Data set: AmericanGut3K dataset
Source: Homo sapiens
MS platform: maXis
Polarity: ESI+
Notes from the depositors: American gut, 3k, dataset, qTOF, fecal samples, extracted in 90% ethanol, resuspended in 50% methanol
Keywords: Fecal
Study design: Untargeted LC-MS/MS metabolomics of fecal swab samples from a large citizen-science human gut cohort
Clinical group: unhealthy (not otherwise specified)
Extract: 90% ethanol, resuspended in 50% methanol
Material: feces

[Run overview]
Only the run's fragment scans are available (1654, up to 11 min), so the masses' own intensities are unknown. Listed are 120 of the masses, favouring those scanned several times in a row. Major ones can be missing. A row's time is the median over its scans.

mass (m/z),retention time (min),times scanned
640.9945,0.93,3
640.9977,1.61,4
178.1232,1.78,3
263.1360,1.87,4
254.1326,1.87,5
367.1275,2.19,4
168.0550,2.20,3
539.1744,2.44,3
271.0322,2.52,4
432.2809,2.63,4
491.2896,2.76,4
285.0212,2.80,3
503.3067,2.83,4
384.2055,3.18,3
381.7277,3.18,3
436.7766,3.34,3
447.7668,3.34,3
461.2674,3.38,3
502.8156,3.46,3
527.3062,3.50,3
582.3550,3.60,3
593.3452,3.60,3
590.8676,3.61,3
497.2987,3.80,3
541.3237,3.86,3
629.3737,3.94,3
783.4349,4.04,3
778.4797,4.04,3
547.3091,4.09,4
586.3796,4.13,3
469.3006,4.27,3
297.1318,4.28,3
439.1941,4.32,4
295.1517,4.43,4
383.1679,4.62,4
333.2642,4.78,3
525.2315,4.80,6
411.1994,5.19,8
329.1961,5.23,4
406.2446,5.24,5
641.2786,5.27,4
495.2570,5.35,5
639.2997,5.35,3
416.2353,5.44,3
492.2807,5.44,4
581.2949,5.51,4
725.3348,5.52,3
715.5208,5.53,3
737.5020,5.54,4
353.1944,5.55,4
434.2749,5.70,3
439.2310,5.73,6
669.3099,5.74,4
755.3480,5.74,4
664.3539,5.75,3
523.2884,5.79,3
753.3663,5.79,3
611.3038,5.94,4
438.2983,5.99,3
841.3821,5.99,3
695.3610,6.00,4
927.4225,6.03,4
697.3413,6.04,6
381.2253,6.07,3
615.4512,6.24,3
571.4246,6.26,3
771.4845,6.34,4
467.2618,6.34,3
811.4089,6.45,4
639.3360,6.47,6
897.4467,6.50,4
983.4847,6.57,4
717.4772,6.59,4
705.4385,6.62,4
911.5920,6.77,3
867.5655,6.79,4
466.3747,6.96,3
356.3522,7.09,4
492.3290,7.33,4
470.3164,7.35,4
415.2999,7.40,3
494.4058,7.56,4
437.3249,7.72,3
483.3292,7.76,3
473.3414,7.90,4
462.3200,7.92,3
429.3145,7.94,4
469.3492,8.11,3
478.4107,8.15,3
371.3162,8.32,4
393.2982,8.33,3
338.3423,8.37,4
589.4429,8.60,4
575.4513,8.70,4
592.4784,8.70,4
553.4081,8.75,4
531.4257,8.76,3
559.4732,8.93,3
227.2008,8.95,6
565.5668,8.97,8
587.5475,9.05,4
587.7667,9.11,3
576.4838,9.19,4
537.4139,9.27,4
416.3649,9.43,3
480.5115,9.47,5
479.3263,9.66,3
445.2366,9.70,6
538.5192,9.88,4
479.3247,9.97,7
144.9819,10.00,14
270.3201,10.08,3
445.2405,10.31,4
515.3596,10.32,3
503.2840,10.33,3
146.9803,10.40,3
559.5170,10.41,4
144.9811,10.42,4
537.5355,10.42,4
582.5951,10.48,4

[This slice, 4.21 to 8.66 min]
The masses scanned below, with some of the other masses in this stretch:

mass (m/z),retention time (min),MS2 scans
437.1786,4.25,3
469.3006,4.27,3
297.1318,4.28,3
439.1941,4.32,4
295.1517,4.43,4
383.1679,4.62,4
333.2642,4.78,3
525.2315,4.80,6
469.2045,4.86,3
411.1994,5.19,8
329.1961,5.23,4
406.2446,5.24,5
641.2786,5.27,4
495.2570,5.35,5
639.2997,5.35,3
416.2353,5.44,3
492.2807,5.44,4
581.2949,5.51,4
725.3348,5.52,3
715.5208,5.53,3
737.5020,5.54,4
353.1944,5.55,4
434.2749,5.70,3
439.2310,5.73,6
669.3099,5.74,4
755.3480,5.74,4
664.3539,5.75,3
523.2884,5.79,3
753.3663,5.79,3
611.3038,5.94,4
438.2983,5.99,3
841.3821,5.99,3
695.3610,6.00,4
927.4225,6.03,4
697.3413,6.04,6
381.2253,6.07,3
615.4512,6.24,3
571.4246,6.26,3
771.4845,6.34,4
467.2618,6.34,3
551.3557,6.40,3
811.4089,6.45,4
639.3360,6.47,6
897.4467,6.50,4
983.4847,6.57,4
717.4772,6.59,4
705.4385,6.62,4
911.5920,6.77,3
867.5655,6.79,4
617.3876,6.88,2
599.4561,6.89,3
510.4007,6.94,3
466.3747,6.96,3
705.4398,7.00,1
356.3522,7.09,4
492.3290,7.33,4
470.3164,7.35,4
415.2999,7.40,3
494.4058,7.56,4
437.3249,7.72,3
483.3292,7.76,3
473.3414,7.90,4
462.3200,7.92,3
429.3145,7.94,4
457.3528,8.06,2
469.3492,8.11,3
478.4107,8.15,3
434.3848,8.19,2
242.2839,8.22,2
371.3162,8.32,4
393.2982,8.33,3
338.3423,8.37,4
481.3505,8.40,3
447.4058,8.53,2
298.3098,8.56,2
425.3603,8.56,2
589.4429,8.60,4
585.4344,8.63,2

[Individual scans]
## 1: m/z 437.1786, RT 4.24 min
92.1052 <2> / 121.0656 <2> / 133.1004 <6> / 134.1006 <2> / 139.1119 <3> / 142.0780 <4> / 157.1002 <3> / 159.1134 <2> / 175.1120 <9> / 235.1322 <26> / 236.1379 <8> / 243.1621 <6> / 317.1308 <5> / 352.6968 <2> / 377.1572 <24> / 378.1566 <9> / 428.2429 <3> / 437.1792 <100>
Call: Ion formula probably C20H30NaO9+.
Peaks: 437.1792 C20H30NaO9+ precursor; 377.1572 C18H26NaO7+ loss of C2H4O2; 235.1322 C14H19O3+; 175.1120 C12H15O+; 157.1002 C12H13+; 142.0780 C11H10+•; 139.1119 C9H15O+; 121.0656 C8H9O+

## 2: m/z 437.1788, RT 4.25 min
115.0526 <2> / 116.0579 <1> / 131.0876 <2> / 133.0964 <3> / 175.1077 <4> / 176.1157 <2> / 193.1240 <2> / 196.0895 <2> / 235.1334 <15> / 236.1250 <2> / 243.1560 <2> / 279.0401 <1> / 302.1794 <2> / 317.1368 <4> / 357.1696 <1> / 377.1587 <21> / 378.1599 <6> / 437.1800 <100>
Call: Ion C20H30NaO9+, likely [M+Na]+ of C20H30O9; structure open. A better scan would help confirm this.
Peaks: 437.1800 C20H30NaO9+ precursor; 243.1560 C11H24NaO4+ loss of C9H6O5; 235.1334 C14H19O3+
Ranked candidates for C20H30O9 [M+Na]+: C=CC(CC(COC(C)=O)OC(C)=O)OC(C=C)CC(COC(C)=O)OC(C)=O: 0.05; C=C(CCOC(C)=O)CC1CC(OC(C)=O)C(OC(C)=O)C(CCOC(C)=O)O1: 0.03; COC(=O)C1(OC(C)=O)CC(OCCOC(C)=O)C2OC3(CCCCC3)OC2C1: 0.03; none of these: 0.89

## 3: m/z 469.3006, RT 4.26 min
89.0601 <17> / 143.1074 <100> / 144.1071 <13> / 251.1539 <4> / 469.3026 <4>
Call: Ion formula probably C22H45O10+. A better scan would help confirm this.
Peaks: 469.3026 C22H45O10+ precursor; 143.1074 C8H15O2+; 89.0601 C4H9O2+

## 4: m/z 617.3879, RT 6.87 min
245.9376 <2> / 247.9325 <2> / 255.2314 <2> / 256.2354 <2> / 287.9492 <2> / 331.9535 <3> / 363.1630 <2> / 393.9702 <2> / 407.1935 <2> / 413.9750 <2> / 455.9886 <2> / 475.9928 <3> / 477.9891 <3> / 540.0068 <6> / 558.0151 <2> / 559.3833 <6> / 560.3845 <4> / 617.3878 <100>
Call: Ion formula probably C30H58NaO11+. A better scan would help confirm this.

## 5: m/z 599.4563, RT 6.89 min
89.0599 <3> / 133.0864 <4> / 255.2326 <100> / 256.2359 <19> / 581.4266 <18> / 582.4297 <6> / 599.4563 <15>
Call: Ion formula probably C31H65O10+. What was isolated is the M+2 isotope of that ion.

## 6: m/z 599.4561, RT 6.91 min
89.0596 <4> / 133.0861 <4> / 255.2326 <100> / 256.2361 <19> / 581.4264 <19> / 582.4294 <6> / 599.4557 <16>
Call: Ion formula probably C31H65O10+. What was isolated is the M+2 isotope of that ion.

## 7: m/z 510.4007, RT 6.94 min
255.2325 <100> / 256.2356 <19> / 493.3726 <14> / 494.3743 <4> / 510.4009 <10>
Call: Tentatively CCCCCCCCCCCCCC(=O)OCCOCCOCCOCCOCCOCCO or a related isomer (C26H52O8, [M+NH4]+). Class: Fatty Acyls.
Peaks: 510.4009 C26H56NO8+ precursor; 493.3726 C26H53O8+ loss of NH3; 255.2325 C16H31O2+

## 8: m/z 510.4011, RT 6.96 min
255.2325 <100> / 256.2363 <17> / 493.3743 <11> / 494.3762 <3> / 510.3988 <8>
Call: Tentatively CCCCCCCCCCCCCC(=O)OCCOCCOCCOCCOCCOCCO or a related isomer (C26H52O8, [M+NH4]+).
Peaks: 510.3988 C26H56NO8+ precursor; 493.3743 C26H53O8+ loss of NH3; 255.2325 C16H31O2+

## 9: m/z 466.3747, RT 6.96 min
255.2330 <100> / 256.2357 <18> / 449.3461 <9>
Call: Ion formula probably C24H52NO7+. A better scan would help confirm this.
Peaks: 449.3461 C24H49O7+ loss of NH3; 255.2330 C16H31O2+

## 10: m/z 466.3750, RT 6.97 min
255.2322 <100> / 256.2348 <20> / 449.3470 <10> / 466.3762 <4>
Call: Tentatively CCCCCCCCCCCCCC(=O)OCCOCCOCCOCCOCCO or a related isomer (C24H48O7, [M+NH4]+). Class: Fatty Acyls.
Peaks: 466.3762 C24H52NO7+ precursor; 449.3470 C24H49O7+ loss of NH3; 255.2322 C16H31O2+

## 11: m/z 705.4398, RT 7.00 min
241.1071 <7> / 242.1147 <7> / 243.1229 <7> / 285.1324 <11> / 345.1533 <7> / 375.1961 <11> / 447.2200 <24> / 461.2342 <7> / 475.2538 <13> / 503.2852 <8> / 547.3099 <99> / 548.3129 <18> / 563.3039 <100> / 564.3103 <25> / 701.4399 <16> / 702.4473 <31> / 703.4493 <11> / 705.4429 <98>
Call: Ion C34H66NaO13+, likely [M+Na]+ of C34H66O13; structure open.
Peaks: 705.4429 C34H66NaO13+ precursor; 563.3039 C25H48NaO12+ loss of C9H18O; 547.3099 C25H48NaO11+ loss of C9H18O2; 461.2342 C20H38NaO10+; 447.2200 C19H36NaO10+; 285.1324 C14H21O6+; 243.1229 C12H19O5+; 241.1071 C12H17O5+

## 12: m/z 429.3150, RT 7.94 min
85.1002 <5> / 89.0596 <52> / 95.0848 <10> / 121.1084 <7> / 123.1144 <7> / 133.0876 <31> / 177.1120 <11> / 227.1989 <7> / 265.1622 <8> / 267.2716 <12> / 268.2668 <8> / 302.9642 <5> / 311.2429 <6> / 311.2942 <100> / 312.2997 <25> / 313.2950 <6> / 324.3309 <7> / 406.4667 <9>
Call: Low-mass fragments fit 95.0848 C7H11+, 89.0596 C4H9O2+, 85.1002 C6H13+. Often a marker: 89.0596 (polyethylene glycol unit); isomers are possible. Formula: undetermined. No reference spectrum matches.

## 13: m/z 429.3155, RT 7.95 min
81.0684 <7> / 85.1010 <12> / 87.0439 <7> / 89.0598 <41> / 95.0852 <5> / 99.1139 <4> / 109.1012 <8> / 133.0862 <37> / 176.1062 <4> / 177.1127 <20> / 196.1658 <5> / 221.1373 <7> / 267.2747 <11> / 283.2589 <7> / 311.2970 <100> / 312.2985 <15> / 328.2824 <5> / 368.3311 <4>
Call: Low-mass fragments fit 109.1012 C8H13+, 95.0852 C7H11+, 89.0598 C4H9O2+, 87.0439 C4H7O2+, 85.1010 C6H13+. Often a marker: 89.0598 (polyethylene glycol unit); isomers are possible. Formula: undetermined. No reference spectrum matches.

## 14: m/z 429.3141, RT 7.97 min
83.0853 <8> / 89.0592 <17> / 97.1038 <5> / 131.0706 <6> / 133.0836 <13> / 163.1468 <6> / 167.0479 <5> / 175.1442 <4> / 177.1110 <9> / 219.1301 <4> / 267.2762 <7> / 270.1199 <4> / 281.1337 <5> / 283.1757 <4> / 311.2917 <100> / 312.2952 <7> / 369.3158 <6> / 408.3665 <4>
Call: Low-mass fragments fit 131.0706 C6H11O3+, 89.0592 C4H9O2+, 83.0853 C6H11+. Often a marker: 89.0592 (polyethylene glycol unit); isomers are possible. Formula: undetermined. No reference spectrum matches.

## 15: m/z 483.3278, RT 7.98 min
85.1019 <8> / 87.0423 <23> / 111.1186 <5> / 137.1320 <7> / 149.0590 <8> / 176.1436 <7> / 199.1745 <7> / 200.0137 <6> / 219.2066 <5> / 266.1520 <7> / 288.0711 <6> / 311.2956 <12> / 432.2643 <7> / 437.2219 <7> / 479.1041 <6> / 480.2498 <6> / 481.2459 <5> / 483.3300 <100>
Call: Ion formula probably C25H48NaO7+. This ion alone may not settle the call.

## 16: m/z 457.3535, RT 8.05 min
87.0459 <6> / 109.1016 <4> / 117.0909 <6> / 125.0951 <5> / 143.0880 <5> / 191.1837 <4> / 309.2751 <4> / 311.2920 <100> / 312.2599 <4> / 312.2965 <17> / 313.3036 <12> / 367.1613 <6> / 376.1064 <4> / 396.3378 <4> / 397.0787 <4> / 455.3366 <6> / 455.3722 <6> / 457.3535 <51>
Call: Ion formula probably C26H49O6+. A better scan would help confirm this.
Peaks: 457.3535 C26H49O6+ precursor; 311.2920 C20H39O2+ loss of C6H10O4; 125.0951 C8H13O+; 117.0909 C6H13O2+; 109.1016 C8H13+

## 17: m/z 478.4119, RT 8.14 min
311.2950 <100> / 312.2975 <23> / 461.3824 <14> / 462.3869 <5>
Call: Ion formula C26H56NO6+; adduct and structure open. Some main peaks are unassigned, so the spectrum may be mixed.

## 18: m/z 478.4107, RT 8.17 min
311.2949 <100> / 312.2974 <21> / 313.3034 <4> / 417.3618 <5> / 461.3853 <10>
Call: Ion formula C26H56NO6+; adduct and structure open. Some main peaks are unassigned, so the spectrum may be mixed.

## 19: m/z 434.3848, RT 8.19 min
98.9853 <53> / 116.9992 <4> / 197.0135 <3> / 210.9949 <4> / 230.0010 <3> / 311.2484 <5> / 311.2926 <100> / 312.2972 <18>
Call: Ion formula probably C24H52NO5+. A better scan would help confirm this. Some main peaks are unassigned, so the spectrum may be mixed.

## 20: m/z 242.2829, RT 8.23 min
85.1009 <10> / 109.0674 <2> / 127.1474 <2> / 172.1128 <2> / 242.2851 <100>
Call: Ion formula probably C16H36N+.
Peaks: 242.2851 C16H36N+ precursor; 127.1474 C9H19+ loss of C7H17N; 85.1009 C6H13+ loss of C10H23N

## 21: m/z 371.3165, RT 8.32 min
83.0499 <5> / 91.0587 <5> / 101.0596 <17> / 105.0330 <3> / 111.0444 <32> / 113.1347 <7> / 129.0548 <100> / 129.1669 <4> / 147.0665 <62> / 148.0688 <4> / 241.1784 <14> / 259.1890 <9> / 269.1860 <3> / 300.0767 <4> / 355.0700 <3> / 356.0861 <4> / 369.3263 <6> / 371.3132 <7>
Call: Ion formula C22H43O4+; adduct and structure open. A better scan would help confirm this.
Peaks: 371.3132 C22H43O4+ precursor; 259.1890 C14H27O4+ loss of C8H16; 241.1784 C14H25O3+ loss of C8H18O; 129.0548 C6H9O3+; 111.0444 C6H7O2+; 101.0596 C5H9O2+; 83.0499 C5H7O+

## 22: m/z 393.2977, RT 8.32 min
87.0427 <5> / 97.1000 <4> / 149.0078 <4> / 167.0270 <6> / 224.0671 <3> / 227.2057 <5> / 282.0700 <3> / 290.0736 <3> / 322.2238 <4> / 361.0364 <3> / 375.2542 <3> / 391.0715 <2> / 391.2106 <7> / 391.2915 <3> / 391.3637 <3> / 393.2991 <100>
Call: Ion formula probably C24H41O4+. A better scan would help confirm this.

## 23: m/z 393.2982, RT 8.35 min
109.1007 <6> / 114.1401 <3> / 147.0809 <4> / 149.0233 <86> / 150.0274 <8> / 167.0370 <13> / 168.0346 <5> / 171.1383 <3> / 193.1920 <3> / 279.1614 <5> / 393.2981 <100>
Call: Ion C22H42NaO4+, likely [M+Na]+ of C22H42O4; structure open.

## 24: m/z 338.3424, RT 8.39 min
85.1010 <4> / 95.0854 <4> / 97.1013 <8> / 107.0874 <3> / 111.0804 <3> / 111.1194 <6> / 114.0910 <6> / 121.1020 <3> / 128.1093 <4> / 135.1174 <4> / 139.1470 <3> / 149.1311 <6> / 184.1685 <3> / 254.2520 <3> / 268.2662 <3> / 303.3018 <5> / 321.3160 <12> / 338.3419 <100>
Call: Tentatively the lipid FA 22:1 amide (C22H43NO, [M+H]+).

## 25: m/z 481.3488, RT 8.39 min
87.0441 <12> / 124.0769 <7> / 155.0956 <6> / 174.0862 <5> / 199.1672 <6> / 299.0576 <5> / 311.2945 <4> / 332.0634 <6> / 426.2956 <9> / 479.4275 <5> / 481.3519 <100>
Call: Ion formula probably C26H50NaO6+. This ion alone may not settle the call.

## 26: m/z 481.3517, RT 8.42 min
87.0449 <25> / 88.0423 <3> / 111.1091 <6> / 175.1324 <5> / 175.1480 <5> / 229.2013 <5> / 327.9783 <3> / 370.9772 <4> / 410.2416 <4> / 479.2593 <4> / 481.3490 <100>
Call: Ion formula probably C26H50NaO6+. This ion alone may not settle the call.
Peaks: 481.3490 C26H50NaO6+ precursor; 175.1480 C13H19+; 175.1324 C9H19O3+; 87.0449 C4H7O2+

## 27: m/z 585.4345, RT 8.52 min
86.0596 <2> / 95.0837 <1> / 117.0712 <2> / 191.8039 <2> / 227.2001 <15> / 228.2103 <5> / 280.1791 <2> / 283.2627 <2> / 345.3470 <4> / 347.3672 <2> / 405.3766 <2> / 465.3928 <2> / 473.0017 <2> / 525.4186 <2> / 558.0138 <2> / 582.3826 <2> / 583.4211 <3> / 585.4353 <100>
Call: Ion formula probably C33H61O8+. A better scan would help confirm this.

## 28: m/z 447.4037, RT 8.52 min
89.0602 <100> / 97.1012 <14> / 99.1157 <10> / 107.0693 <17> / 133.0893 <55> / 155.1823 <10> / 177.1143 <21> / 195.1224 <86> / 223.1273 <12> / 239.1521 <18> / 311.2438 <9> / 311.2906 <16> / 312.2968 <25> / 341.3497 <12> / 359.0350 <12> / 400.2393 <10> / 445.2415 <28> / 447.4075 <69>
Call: Low-mass fragments fit 107.0693 C4H11O3+, 99.1157 C7H15+, 97.1012 C7H13+, 89.0602 C4H9O2+. Often a marker: 89.0602 (polyethylene glycol unit); isomers are possible. Formula: undetermined. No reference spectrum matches.

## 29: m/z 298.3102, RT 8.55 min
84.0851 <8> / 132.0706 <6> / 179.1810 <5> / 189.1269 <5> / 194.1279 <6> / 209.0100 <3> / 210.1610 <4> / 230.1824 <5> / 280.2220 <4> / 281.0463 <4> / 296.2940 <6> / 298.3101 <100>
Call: Ion formula probably C19H40NO+.

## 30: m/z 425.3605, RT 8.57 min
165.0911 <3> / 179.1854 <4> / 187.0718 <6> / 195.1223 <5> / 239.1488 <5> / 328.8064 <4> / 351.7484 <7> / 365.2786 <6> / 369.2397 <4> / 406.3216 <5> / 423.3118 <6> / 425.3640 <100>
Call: Ion formula probably C26H49O4+. A better scan would help confirm this.

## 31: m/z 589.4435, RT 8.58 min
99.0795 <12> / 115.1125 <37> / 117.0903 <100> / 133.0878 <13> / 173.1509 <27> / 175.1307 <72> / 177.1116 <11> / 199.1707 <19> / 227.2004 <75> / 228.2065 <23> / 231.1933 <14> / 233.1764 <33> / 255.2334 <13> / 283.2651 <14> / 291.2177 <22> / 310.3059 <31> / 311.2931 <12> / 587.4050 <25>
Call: Ion formula probably C36H61O6+. A better scan would help confirm this.

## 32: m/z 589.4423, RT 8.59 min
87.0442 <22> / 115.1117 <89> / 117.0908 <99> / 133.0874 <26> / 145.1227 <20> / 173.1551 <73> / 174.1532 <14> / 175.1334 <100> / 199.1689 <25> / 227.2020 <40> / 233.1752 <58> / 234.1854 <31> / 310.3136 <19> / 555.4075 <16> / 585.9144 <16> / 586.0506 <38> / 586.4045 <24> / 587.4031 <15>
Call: Ion formula probably C36H61O6+. A better scan would help confirm this.
Peaks: 233.1752 C12H25O4+; 199.1689 C12H23O2+; 175.1334 C9H19O3+; 145.1227 C8H17O2+; 117.0908 C6H13O2+; 115.1117 C7H15O+; 87.0442 C4H7O2+

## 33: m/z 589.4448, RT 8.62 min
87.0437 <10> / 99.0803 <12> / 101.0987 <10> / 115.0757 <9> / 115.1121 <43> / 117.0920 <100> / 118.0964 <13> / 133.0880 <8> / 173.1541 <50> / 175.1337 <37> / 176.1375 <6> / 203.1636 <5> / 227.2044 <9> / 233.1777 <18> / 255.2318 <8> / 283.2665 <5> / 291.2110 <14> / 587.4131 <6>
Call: Ion formula probably C36H61O6+. A better scan would help confirm this.

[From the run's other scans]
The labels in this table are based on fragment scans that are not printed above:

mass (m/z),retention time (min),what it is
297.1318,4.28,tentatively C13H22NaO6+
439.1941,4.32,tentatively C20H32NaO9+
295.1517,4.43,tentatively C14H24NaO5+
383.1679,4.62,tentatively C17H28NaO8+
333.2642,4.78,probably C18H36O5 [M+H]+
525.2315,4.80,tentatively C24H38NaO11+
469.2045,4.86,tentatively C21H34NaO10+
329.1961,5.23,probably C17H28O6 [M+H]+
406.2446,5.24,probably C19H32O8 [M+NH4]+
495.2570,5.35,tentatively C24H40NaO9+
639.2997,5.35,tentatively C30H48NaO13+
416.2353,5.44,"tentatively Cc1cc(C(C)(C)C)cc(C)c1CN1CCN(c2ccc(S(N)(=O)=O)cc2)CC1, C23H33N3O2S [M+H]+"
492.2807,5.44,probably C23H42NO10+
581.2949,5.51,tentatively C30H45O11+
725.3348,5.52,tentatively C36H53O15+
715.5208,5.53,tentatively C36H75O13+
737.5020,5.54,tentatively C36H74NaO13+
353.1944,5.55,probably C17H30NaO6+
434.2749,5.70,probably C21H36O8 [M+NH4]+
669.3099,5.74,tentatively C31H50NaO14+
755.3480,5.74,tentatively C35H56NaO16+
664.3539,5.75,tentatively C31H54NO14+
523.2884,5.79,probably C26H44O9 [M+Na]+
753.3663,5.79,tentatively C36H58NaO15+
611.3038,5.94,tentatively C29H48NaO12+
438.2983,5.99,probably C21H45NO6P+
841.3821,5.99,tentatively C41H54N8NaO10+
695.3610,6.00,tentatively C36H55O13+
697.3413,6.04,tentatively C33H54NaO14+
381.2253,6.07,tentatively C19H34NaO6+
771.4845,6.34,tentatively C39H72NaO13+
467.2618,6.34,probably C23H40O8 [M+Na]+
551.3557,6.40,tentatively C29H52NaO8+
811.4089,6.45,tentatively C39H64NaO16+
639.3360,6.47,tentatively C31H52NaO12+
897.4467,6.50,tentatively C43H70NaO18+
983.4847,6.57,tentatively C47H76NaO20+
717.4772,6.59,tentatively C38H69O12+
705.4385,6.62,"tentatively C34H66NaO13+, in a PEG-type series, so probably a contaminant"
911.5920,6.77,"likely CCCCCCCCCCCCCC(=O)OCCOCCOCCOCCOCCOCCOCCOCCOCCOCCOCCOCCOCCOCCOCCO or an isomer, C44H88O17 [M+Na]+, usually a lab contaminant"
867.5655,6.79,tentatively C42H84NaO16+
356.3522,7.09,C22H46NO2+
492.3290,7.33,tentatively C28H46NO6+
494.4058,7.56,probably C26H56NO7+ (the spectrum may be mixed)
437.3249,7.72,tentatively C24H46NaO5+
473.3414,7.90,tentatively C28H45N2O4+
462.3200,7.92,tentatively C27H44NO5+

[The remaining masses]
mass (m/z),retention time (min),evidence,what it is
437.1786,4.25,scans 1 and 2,probably C20H30O9 [M+Na]+
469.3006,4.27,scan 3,"tentatively C22H45O10+, in a PEG-type series, so probably a contaminant"
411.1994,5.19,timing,probably [M+Na]+ of the molecule that gives 406.2446 (C19H32O8)
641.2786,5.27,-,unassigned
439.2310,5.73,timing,probably [M+Na]+ of the molecule that gives 434.2749 (C21H36O8)
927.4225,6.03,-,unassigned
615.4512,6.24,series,"probably a PEG-type polymer or detergent, in a series with steps of C2H4O"
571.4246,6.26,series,"probably a PEG-type polymer or detergent, in a series with steps of C2H4O"
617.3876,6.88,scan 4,"tentatively C30H58NaO11+, in a PEG-type series, so probably a contaminant"
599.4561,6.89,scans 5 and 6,perhaps an isotope peak of C31H65O10+
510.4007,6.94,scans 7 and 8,"tentatively CCCCCCCCCCCCCC(=O)OCCOCCOCCOCCOCCOCCO or an isomer, C26H52O8 [M+NH4]+, usually a lab contaminant"
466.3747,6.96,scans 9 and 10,"tentatively CCCCCCCCCCCCCC(=O)OCCOCCOCCOCCOCCO or an isomer, C24H48O7 [M+NH4]+, usually a lab contaminant"
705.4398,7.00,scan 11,"probably C34H66O13 [M+Na]+, in a PEG-type series, so probably a contaminant"
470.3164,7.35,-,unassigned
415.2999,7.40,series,"probably a PEG-type polymer or detergent, in a series with steps of C2H4O"
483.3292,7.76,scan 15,tentatively C25H48NaO7+
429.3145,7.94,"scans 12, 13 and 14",unassigned
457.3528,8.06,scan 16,tentatively C26H49O6+
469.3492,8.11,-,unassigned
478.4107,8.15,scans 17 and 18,probably C26H56NO6+ (the spectrum may be mixed)
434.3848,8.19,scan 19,tentatively C24H52NO5+ (the spectrum may be mixed)
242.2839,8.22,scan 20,tentatively C16H36N+
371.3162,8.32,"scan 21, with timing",probably [M+H]+ of the molecule that gives 393.2982 (C22H42O4)
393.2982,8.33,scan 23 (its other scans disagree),probably C22H42O4 [M+Na]+
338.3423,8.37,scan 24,"tentatively FA 22:1 amide, C22H43NO [M+H]+, usually a lab contaminant"
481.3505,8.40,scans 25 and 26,tentatively C26H50NaO6+
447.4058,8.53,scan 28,unassigned
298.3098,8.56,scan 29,tentatively C19H40NO+
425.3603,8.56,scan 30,tentatively C26H49O4+
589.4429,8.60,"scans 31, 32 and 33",tentatively C36H61O6+
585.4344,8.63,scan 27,tentatively C33H61O8+

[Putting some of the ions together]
- At 5.24 min, 2 masses probably come from one molecule, C19H32O8: 406.2446 [M+NH4]+ and 411.1994 [M+Na]+.
- At 5.70 min, 2 masses probably come from one molecule, C21H36O8: 434.2749 [M+NH4]+ and 439.2310 [M+Na]+.
- At 8.33 min, 2 masses probably come from one molecule, C22H42O4: 393.2982 [M+Na]+ and 371.3162 [M+H]+.